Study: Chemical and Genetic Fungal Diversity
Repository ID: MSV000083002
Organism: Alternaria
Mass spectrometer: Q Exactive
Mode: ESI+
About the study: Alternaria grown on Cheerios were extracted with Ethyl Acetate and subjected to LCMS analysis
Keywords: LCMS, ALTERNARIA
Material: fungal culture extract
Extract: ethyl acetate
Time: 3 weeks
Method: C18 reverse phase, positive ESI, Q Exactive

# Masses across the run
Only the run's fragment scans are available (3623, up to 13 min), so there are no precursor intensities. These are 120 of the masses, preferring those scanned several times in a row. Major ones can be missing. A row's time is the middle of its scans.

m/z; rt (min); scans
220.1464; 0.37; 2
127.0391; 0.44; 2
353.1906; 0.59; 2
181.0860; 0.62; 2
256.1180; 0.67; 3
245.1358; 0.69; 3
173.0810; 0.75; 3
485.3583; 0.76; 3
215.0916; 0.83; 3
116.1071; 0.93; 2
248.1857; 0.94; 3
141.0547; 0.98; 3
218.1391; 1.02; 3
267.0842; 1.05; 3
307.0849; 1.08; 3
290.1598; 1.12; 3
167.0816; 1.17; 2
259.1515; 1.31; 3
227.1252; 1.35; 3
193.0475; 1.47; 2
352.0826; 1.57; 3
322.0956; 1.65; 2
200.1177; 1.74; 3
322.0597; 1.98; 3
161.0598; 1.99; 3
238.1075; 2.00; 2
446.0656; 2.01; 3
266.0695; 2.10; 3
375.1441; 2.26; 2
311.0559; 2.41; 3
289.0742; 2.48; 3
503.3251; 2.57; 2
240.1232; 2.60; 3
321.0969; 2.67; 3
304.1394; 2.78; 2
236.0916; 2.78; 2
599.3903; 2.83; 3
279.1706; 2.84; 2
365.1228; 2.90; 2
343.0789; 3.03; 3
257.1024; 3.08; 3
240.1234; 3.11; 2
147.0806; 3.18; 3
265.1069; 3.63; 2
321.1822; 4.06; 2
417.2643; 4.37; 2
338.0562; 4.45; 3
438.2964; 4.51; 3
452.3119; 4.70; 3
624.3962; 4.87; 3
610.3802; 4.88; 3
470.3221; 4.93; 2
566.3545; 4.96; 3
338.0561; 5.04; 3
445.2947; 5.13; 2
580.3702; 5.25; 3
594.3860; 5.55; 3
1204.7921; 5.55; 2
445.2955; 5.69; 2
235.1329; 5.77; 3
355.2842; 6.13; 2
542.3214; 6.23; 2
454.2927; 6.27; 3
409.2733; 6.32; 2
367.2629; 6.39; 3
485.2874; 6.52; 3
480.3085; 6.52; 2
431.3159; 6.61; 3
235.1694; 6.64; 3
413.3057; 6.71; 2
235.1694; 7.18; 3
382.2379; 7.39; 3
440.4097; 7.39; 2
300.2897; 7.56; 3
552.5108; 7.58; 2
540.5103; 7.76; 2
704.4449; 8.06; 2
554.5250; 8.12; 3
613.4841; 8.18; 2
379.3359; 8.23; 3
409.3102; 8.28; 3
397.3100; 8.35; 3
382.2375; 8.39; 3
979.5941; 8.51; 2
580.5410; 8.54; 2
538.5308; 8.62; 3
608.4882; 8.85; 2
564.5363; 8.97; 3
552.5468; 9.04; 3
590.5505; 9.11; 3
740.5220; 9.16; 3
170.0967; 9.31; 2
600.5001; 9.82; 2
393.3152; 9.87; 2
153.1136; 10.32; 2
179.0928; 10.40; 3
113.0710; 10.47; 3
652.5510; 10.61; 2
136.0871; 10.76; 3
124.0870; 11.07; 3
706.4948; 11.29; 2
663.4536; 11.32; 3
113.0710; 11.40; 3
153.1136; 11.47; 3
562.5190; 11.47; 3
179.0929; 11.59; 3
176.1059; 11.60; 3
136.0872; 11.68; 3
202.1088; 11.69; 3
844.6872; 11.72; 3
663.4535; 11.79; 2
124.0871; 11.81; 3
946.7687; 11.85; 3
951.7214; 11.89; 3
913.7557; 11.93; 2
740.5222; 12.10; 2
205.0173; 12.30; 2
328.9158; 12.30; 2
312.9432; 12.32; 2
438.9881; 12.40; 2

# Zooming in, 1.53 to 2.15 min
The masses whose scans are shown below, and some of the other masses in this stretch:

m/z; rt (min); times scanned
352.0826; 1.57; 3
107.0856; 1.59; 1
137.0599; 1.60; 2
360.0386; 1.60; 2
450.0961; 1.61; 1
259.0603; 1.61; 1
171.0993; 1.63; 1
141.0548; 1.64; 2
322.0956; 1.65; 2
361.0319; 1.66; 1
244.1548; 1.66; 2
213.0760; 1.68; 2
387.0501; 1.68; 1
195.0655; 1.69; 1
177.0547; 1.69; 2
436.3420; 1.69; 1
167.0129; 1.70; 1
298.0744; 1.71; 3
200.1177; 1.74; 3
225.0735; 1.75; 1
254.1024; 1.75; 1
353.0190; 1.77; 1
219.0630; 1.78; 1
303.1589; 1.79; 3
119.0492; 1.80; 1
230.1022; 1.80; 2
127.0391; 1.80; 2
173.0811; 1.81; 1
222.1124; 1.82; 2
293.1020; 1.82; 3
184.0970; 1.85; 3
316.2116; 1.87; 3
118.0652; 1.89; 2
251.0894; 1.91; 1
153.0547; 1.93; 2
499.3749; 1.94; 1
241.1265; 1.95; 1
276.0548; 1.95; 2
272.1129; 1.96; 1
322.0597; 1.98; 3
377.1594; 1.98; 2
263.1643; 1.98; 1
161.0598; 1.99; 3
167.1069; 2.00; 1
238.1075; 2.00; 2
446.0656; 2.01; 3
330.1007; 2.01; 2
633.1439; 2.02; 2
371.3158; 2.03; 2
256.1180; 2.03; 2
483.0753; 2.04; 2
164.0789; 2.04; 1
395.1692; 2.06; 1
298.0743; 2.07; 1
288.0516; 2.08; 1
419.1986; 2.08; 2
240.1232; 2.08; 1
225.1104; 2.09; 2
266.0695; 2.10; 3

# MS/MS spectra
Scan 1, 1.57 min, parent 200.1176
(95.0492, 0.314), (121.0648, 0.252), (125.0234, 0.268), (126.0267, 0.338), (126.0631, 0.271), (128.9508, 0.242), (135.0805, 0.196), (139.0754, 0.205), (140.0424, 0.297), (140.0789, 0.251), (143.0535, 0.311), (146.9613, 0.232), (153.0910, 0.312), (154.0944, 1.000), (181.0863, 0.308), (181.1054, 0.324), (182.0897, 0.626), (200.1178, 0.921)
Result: Fragments with one fitting formula: 135.0805 C9H11O+, 121.0648 C8H9O+.

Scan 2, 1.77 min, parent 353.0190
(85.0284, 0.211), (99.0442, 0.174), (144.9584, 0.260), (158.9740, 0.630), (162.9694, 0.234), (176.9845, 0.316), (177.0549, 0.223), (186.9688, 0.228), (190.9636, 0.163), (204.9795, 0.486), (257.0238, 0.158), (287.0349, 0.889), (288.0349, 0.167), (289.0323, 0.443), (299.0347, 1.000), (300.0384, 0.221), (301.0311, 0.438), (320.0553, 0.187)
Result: Likely iron adduct ion: FeC13H15NO7+. Estimated probability 0.82.

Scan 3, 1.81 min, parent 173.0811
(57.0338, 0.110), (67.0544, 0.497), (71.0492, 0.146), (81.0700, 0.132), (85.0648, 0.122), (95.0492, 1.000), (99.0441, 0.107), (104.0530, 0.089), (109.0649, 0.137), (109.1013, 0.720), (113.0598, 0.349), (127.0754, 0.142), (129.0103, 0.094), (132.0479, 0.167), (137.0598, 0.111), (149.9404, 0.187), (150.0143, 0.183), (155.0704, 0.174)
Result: Composition C8H13O4+; not identified further. Estimated probability 1.00.
Peak formulas, by exact mass: 57.0338 C3H5O+; 67.0544 C5H7+; 71.0492 C4H7O+; 81.0700 C6H9+ (C2H4O4 lost); 85.0648 C5H9O+ (C3H4O3 lost); 95.0492 C6H7O+ (C2H6O3 lost); 99.0441 C5H7O2+ (C3H6O2 lost); 109.0649 C7H9O+ (CH2O2 + H2O lost); 113.0598 C6H9O2+ (C2H4O2 lost); 127.0754 C7H11O2+ (CH2O2 lost); 137.0598 C8H9O2+ (2 H2O lost); 155.0704 C8H11O3+ (H2O lost)

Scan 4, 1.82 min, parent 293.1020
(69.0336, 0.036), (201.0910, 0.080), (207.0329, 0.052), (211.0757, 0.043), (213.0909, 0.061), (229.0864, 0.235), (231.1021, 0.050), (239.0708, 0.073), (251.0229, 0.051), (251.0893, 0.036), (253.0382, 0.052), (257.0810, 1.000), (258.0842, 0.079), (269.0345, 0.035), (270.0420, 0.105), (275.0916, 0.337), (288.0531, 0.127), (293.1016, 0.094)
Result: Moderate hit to Altenuene, c12c(O)cc(OC)cc1C1=CC(O)C(O)CC1(C)OC2=O; C15H16O6 as [M+H]+. The formula is firmer than the structure. (Benzopyrans).
Peak formulas, by exact mass: 69.0336 C4H5O+; 201.0910 C13H13O2+ (C2H4O4 lost); 211.0757 C14H11O2+; 213.0909 C14H13O2+ (CH4O4 lost); 229.0864 C14H13O3+ (CH2O2 + H2O lost); 231.1021 C14H15O3+ (CH2O3 lost); 239.0708 C15H11O3+ (3 H2O lost); 257.0810 C15H13O4+ (2 H2O lost); 275.0916 C15H15O5+ (H2O lost); 293.1016 precursor

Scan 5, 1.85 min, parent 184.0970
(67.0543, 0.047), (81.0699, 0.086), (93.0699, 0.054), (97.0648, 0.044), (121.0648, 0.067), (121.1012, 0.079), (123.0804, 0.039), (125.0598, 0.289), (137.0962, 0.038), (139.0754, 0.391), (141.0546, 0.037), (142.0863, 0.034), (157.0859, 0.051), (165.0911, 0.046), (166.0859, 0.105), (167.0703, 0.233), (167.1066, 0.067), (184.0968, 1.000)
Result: Ion C9H14NO3+, likely [M+H]+ of C9H13NO3; structure open. Estimated probability 0.93.
Possible structures for C9H13NO3 [M+H]+ (probability): 3-Aipta, CC(=O)C1=C(O)C(C(C)C)NC1=O: 0.20; not listed: 0.80
Peak formulas, by exact mass: 67.0543 C5H7+; 81.0699 C6H9+; 93.0699 C7H9+ (C2H5NO3 lost); 97.0648 C6H9O+ (C3H5NO2 lost); 121.0648 C8H9O+ (CH5NO2 lost); 123.0804 C8H11O+ (CH3NO2 lost); 125.0598 C7H9O2+ (C2H5NO lost); 139.0754 C8H11O2+ (CH3NO lost); 141.0546 C7H9O3+ (C2H5N lost); 142.0863 C7H12NO2+ (C2H2O lost); 157.0859 C8H13O3+ (HCN lost); 166.0859 C9H12NO2+ (H2O lost); 167.0703 C9H11O3+ (NH3 lost); 184.0968 precursor

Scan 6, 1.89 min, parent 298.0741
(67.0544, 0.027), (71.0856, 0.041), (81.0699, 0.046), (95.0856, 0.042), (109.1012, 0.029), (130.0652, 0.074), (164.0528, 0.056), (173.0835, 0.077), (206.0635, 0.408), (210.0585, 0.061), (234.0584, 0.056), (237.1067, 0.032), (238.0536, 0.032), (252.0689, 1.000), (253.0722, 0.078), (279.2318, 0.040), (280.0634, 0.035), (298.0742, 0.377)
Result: Composition C13H16NO5S+; not identified further. Estimated probability 0.98.
Peak formulas, by exact mass: 71.0856 C5H11+; 81.0699 C6H9+; 95.0856 C7H11+; 130.0652 C9H8N+; 164.0528 C9H10NS+; 206.0635 C11H12NOS+ (C2H4O4 lost); 210.0585 C10H12NO2S+ (C3H4O3 lost); 234.0584 C12H12NO2S+ (CH2O2 + H2O lost); 252.0689 C12H14NO3S+ (CH2O2 lost); 298.0742 precursor

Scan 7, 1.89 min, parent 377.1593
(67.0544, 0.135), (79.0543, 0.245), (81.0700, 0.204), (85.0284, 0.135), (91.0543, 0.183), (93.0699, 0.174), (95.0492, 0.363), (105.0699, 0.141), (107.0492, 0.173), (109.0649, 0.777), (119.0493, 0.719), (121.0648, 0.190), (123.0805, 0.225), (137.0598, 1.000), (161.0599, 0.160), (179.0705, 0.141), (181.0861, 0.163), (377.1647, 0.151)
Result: Composition C20H25O7+; not identified further. Estimated probability 0.99.
Peak formulas, by exact mass: 67.0544 C5H7+; 79.0543 C6H7+; 81.0700 C6H9+; 85.0284 C4H5O2+; 91.0543 C7H7+; 93.0699 C7H9+; 95.0492 C6H7O+; 105.0699 C8H9+; 107.0492 C7H7O+; 109.0649 C7H9O+; 119.0493 C8H7O+; 121.0648 C8H9O+; 123.0805 C8H11O+; 137.0598 C8H9O2+; 161.0599 C10H9O2+; 179.0705 C10H11O3+; 181.0861 C10H13O3+

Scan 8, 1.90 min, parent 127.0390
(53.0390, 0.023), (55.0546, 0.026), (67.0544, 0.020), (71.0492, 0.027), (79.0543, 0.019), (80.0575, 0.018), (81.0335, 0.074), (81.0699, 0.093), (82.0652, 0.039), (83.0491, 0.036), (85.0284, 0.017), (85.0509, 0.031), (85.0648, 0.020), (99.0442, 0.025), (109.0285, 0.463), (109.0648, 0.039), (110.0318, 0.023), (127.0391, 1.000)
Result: Composition C6H7O3+; not identified further. Estimated probability 1.00.
Peak formulas, by exact mass: 53.0390 C4H5+ (C2H2O3 lost); 55.0546 C4H7+ (C2O3 lost); 71.0492 C4H7O+ (C2O2 lost); 81.0335 C5H5O+ (CH2O2 lost); 83.0491 C5H7O+ (CO2 lost); 99.0442 C5H7O2+ (CO lost); 109.0285 C6H5O2+ (H2O lost); 127.0391 precursor

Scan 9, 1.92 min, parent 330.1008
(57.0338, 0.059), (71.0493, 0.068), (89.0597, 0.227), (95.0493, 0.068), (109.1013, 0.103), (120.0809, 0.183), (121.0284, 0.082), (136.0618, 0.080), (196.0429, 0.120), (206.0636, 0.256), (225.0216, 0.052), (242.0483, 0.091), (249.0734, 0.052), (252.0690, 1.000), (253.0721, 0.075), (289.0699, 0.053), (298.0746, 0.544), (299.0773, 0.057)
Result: Ion C14H20NO6S+, likely [M+H]+ of C14H19NO6S; structure open. Estimated probability 0.94.
Peak formulas, by exact mass: 57.0338 C3H5O+; 71.0493 C4H7O+; 89.0597 C4H9O2+; 95.0493 C6H7O+; 109.1013 C8H13+; 120.0809 C8H10N+; 121.0284 C7H5O2+; 196.0429 C9H10NO2S+; 206.0636 C11H12NOS+; 225.0216 C10H9O4S+; 242.0483 C10H12NO4S+ (C4H8O2 lost); 252.0690 C12H14NO3S+ (C2H6O3 lost); 298.0746 C13H16NO5S+ (CH4O lost)

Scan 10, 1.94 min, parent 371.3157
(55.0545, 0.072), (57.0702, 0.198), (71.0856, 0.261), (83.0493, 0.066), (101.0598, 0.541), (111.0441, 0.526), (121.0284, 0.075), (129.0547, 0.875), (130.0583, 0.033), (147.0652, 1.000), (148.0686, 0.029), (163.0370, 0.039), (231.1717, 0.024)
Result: Neutral formula C22H42O4 ([M+H]+); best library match Di(2-ethylhexyl) adipate, SMILES C(CCC)C(CC)COC(=O)CCCCC(=O)OCC(CC)CCCC.
Peak formulas, by exact mass: 55.0545 C4H7+; 57.0702 C4H9+ (piece *CCCC); 71.0856 C5H11+; 83.0493 C5H7O+; 101.0598 C5H9O2+; 111.0441 C6H7O2+; 129.0547 C6H9O3+; 147.0652 C6H11O4+

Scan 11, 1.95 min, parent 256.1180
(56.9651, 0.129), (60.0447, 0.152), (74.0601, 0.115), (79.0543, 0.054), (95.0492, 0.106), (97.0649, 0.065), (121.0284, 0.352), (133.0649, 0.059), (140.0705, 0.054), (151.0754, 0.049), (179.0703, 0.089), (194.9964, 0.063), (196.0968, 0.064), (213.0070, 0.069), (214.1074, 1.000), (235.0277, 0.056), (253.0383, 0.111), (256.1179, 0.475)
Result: Composition C12H18NO5+; not identified further. Estimated probability 0.99.
Peak formulas, by exact mass: 60.0447 C2H6NO+; 74.0601 C3H8NO+; 79.0543 C6H7+; 95.0492 C6H7O+; 97.0649 C6H9O+; 121.0284 C7H5O2+; 133.0649 C9H9O+; 140.0705 C7H10NO2+; 151.0754 C9H11O2+; 179.0703 C10H11O3+ (C2H7NO2 lost); 196.0968 C10H14NO3+ (C2H4O2 lost); 214.1074 C10H16NO4+ (C2H2O lost); 256.1179 precursor

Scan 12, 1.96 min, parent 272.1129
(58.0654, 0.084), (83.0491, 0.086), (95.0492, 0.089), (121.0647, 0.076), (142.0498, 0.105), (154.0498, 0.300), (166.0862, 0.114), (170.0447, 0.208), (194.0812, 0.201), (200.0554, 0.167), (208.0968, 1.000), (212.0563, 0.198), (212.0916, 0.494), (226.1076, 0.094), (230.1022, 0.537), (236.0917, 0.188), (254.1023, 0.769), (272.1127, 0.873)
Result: Ion C12H18NO6+, likely [M+H]+ of C12H17NO6; structure open. Estimated probability 0.82.
Peak formulas, by exact mass: 58.0654 C3H8N+; 83.0491 C5H7O+; 95.0492 C6H7O+; 121.0647 C8H9O+; 142.0498 C6H8NO3+; 154.0498 C7H8NO3+; 166.0862 C9H12NO2+; 170.0447 C7H8NO4+; 194.0812 C10H12NO3+ (C2H6O3 lost); 200.0554 C8H10NO5+ (C4H8O lost); 208.0968 C11H14NO3+ (CH2O2 + H2O lost); 212.0563 C9H10NO5+ (C3H8O lost); 212.0916 C10H14NO4+ (C2H4O2 lost); 226.1076 C11H16NO4+ (CH2O2 lost); 230.1022 C10H16NO5+ (C2H2O lost); 236.0917 C12H14NO4+ (2 H2O lost); 254.1023 C12H16NO5+ (H2O lost); 272.1127 precursor

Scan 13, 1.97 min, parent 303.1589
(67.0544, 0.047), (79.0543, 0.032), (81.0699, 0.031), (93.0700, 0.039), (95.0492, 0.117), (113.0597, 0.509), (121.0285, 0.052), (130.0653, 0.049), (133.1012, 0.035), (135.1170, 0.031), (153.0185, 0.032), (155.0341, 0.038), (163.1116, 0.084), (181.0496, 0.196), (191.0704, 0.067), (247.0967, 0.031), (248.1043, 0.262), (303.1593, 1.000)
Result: Composition C18H23O4+; not identified further. Estimated probability 0.98.
Peak formulas, by exact mass: 67.0544 C5H7+; 79.0543 C6H7+; 81.0699 C6H9+; 93.0700 C7H9+; 95.0492 C6H7O+; 113.0597 C6H9O2+; 121.0285 C7H5O2+; 133.1012 C10H13+; 135.1170 C10H15+; 153.0185 C7H5O4+; 155.0341 C7H7O4+; 163.1116 C11H15O+; 181.0496 C9H9O4+; 191.0704 C11H11O3+; 247.0967 C14H15O4+ (C4H8 lost); 248.1043 C14H16O4+•; 303.1593 precursor

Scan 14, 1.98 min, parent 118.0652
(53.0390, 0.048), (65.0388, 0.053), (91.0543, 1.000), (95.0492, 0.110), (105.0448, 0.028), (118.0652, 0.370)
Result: Composition C8H8N+; not identified further. Estimated probability 1.00.
Peak formulas, by exact mass: 53.0390 C4H5+ (C4H3N lost); 65.0388 C5H5+ (C3H3N lost); 91.0543 C7H7+ (HCN lost); 118.0652 precursor

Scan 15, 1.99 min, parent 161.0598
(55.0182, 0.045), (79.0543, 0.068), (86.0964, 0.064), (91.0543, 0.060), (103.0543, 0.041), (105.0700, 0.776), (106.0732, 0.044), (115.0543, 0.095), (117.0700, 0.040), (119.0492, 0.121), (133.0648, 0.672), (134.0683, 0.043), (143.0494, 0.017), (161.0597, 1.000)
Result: Composition C10H9O2+; not identified further. Estimated probability 1.00.
Peak formulas, by exact mass: 55.0182 C3H3O+; 79.0543 C6H7+ (C4H2O2 lost); 91.0543 C7H7+ (C3H2O2 lost); 103.0543 C8H7+ (C2H2O2 lost); 105.0700 C8H9+ (C2O2 lost); 115.0543 C9H7+ (CH2O2 lost); 117.0700 C9H9+ (CO2 lost); 119.0492 C8H7O+ (C2H2O lost); 133.0648 C9H9O+ (CO lost); 161.0597 precursor

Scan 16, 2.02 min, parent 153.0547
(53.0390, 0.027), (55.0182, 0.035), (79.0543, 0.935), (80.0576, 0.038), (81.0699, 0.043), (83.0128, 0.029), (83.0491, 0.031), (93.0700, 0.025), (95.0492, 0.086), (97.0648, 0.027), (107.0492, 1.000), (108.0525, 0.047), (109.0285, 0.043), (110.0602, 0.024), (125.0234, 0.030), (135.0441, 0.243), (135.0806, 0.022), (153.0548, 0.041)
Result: Composition C8H9O3+; not identified further. Estimated probability 1.00.
Peak formulas, by exact mass: 79.0543 C6H7+ (C2H2O3 lost); 81.0699 C6H9+ (C2O3 lost); 95.0492 C6H7O+ (C2H2O2 lost); 107.0492 C7H7O+ (CH2O2 lost); 109.0285 C6H5O2+ (C2H4O lost); 135.0441 C8H7O2+ (H2O lost); 153.0548 precursor

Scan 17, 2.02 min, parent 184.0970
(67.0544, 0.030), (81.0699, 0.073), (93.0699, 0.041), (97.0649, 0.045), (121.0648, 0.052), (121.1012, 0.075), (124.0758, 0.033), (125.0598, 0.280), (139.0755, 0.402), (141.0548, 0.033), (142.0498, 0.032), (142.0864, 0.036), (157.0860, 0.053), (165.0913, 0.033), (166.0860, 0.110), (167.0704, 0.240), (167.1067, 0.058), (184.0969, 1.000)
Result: Composition C9H14NO3+; not identified further. Estimated probability 1.00.
Peak formulas, by exact mass: 67.0544 C5H7+; 81.0699 C6H9+; 93.0699 C7H9+ (C2H5NO3 lost); 97.0649 C6H9O+ (C3H5NO2 lost); 121.0648 C8H9O+ (CH5NO2 lost); 124.0758 C7H10NO+ (C2H4O2 lost); 125.0598 C7H9O2+ (C2H5NO lost); 139.0755 C8H11O2+ (CH3NO lost); 141.0548 C7H9O3+ (C2H5N lost); 142.0498 C6H8NO3+ (C3H6 lost); 142.0864 C7H12NO2+ (C2H2O lost); 157.0860 C8H13O3+ (HCN lost); 166.0860 C9H12NO2+ (H2O lost); 167.0704 C9H11O3+ (NH3 lost); 184.0969 precursor

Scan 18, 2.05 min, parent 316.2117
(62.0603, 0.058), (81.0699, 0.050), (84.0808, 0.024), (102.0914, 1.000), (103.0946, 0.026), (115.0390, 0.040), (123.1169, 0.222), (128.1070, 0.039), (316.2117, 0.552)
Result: Ion C16H30NO5+, likely [M+H]+ of C16H29NO5; structure open. Estimated probability 0.91. Likely class: Fatty Acyls.
Possible structures for C16H29NO5 [M+H]+ (probability): COC(=O)CCC(=O)OCCN1C(C)(C)CC(O)CC1(C)C: 0.11; CC1(C)CC(OC(=O)CCCC(=O)O)CC(C)(C)N1CCO (in silico): 0.03; COC(=O)CCC(=O)OC1CC(C)(C)N(CCO)C(C)(C)C1 (in silico): 0.03; not listed: 0.83
Peak formulas, by exact mass: 62.0603 C2H8NO+; 81.0699 C6H9+; 102.0914 C5H12NO+; 123.1169 C9H15+; 316.2117 precursor

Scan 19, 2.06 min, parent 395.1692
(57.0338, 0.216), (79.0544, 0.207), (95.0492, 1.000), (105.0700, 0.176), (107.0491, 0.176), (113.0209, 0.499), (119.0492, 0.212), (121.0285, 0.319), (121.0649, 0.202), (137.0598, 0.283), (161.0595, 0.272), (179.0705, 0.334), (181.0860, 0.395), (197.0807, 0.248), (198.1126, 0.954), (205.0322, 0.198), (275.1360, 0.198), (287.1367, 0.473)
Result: Fragments with one fitting formula: 121.0649 C8H9O+, 107.0491 C7H7O+, 105.0700 C8H9+, 95.0492 C6H7O+, 79.0544 C6H7+, 57.0338 C3H5O+.

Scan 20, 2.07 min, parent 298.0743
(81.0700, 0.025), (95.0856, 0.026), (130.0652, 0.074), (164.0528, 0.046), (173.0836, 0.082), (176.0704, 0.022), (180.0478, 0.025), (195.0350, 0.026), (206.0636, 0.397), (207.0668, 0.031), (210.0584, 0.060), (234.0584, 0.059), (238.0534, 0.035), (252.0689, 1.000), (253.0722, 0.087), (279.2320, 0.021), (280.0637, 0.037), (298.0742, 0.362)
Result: Composition C13H16NO5S+; not identified further. Estimated probability 0.98.
Peak formulas, by exact mass: 130.0652 C9H8N+; 164.0528 C9H10NS+; 206.0636 C11H12NOS+ (C2H4O4 lost); 210.0584 C10H12NO2S+ (C3H4O3 lost); 234.0584 C12H12NO2S+ (CH2O2 + H2O lost); 252.0689 C12H14NO3S+ (CH2O2 lost); 298.0742 precursor

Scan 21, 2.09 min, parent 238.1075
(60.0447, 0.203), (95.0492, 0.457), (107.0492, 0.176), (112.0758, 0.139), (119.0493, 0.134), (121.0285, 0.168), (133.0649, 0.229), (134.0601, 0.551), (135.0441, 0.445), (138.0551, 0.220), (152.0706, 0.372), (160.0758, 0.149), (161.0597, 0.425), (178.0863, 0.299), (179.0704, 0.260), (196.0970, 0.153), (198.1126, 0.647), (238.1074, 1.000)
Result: Composition C12H16NO4+; not identified further. Estimated probability 0.99.
Peak formulas, by exact mass: 60.0447 C2H6NO+; 95.0492 C6H7O+; 107.0492 C7H7O+; 112.0758 C6H10NO+; 119.0493 C8H7O+; 121.0285 C7H5O2+; 133.0649 C9H9O+; 134.0601 C8H8NO+; 135.0441 C8H7O2+; 138.0551 C7H8NO2+; 152.0706 C8H10NO2+ (C4H6O2 lost); 160.0758 C10H10NO+ (C2H6O3 lost); 161.0597 C10H9O2+ (C2H7NO2 lost); 178.0863 C10H12NO2+ (C2H4O2 lost); 179.0704 C10H11O3+ (C2H5NO lost); 196.0970 C10H14NO3+ (C2H2O lost); 238.1074 precursor

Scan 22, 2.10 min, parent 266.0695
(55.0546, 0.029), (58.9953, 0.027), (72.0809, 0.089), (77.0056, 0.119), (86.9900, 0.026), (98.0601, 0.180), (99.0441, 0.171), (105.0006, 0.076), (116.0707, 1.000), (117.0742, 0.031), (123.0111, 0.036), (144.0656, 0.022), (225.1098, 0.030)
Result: Best formula C9H15NO6S as [M+H]+; not identified further.
Peak formulas, by exact mass: 72.0809 C4H10N+; 77.0056 C2H5OS+; 98.0601 C5H8NO+; 99.0441 C5H7O2+; 105.0006 C3H5O2S+; 116.0707 C5H10NO2+

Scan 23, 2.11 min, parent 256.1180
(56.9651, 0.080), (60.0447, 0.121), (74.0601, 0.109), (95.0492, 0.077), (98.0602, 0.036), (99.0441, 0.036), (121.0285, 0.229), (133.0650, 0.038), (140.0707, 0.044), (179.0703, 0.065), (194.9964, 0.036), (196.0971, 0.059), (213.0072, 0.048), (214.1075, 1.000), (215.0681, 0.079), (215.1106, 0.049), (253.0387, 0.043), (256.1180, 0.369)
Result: Tentative composition C12H18NO5+. Estimated probability 0.81.
Peak formulas, by exact mass: 60.0447 C2H6NO+; 74.0601 C3H8NO+; 95.0492 C6H7O+; 121.0285 C7H5O2+; 140.0707 C7H10NO2+; 179.0703 C10H11O3+ (C2H7NO2 lost); 196.0971 C10H14NO3+ (C2H4O2 lost); 214.1075 C10H16NO4+ (C2H2O lost); 256.1180 precursor

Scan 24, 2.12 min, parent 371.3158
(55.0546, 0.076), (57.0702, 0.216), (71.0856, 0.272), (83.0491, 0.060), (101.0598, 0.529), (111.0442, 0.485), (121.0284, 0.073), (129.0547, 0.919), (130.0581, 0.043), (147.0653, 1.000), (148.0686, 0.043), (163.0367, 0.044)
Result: Neutral formula C22H42O4 ([M+H]+); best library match Di(2-ethylhexyl) adipate, SMILES CCCCC(CC)COC(=O)CCCCC(=O)OCC(CC)CCCC.
Peak formulas, by exact mass: 55.0546 C4H7+; 57.0702 C4H9+ (piece *CCCC); 71.0856 C5H11+; 83.0491 C5H7O+; 101.0598 C5H9O2+; 111.0442 C6H7O2+; 129.0547 C6H9O3+; 147.0653 C6H11O4+

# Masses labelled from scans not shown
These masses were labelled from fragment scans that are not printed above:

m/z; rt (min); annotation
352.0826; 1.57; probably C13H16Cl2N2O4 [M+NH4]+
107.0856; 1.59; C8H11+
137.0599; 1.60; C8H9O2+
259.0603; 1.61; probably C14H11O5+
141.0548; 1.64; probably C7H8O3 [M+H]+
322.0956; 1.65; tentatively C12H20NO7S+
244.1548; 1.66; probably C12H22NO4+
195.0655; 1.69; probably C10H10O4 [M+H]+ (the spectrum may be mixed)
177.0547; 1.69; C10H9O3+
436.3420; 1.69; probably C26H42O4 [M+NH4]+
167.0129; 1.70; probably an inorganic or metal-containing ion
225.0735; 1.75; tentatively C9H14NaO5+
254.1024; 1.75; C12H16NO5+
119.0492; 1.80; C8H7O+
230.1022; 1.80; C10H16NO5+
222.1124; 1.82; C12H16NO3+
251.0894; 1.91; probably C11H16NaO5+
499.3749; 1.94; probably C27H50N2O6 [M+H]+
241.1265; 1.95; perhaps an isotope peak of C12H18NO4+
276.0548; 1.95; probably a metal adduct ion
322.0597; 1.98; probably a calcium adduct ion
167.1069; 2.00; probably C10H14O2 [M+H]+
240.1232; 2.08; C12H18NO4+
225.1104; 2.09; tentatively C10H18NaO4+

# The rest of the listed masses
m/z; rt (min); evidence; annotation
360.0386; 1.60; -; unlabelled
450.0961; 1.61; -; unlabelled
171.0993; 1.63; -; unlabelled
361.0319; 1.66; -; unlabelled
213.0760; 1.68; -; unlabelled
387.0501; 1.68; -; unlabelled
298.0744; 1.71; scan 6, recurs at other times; C13H16NO5S+ (perhaps background, or a peak's tail)
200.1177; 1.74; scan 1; unlabelled
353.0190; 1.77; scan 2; probably an iron adduct ion
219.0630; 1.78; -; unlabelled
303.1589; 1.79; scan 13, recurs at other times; C18H23O4+ (perhaps background, or a peak's tail)
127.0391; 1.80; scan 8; C6H7O3+
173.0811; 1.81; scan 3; C8H13O4+
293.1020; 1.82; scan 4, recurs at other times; tentatively Altenuene or an isomer, C15H16O6 [M+H]+ (perhaps background, or a peak's tail)
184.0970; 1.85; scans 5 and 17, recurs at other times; probably C9H13NO3 [M+H]+ (perhaps background, or a peak's tail)
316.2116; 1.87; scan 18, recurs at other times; probably C16H29NO5 [M+H]+ (perhaps background, or a peak's tail)
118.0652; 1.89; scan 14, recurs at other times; C8H8N+ (perhaps background, or a peak's tail)
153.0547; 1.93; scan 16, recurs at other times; C8H9O3+ (perhaps background, or a peak's tail)
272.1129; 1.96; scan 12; probably C12H17NO6 [M+H]+
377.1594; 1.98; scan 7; C20H25O7+
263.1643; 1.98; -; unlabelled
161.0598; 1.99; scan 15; C10H9O2+
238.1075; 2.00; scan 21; C12H16NO4+
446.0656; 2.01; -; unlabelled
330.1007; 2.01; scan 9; probably C14H19NO6S [M+H]+
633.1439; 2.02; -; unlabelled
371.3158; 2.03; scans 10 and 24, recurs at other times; putatively Di(2-ethylhexyl) adipate, C22H42O4 [M+H]+, usually a lab contaminant (perhaps background, or a peak's tail)
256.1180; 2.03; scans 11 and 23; C12H18NO5+
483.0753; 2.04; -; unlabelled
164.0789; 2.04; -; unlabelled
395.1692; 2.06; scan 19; unlabelled
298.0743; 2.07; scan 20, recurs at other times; C13H16NO5S+ (perhaps background, or a peak's tail)
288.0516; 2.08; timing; probably [M+Na]+ of the molecule that gives 266.0695 (C9H15NO6S)
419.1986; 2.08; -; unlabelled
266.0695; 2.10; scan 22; probably C9H15NO6S [M+H]+

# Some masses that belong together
- At 2.10 min, 2 masses probably come from one molecule, C9H15NO6S: 266.0695 [M+H]+ and 288.0516 [M+Na]+.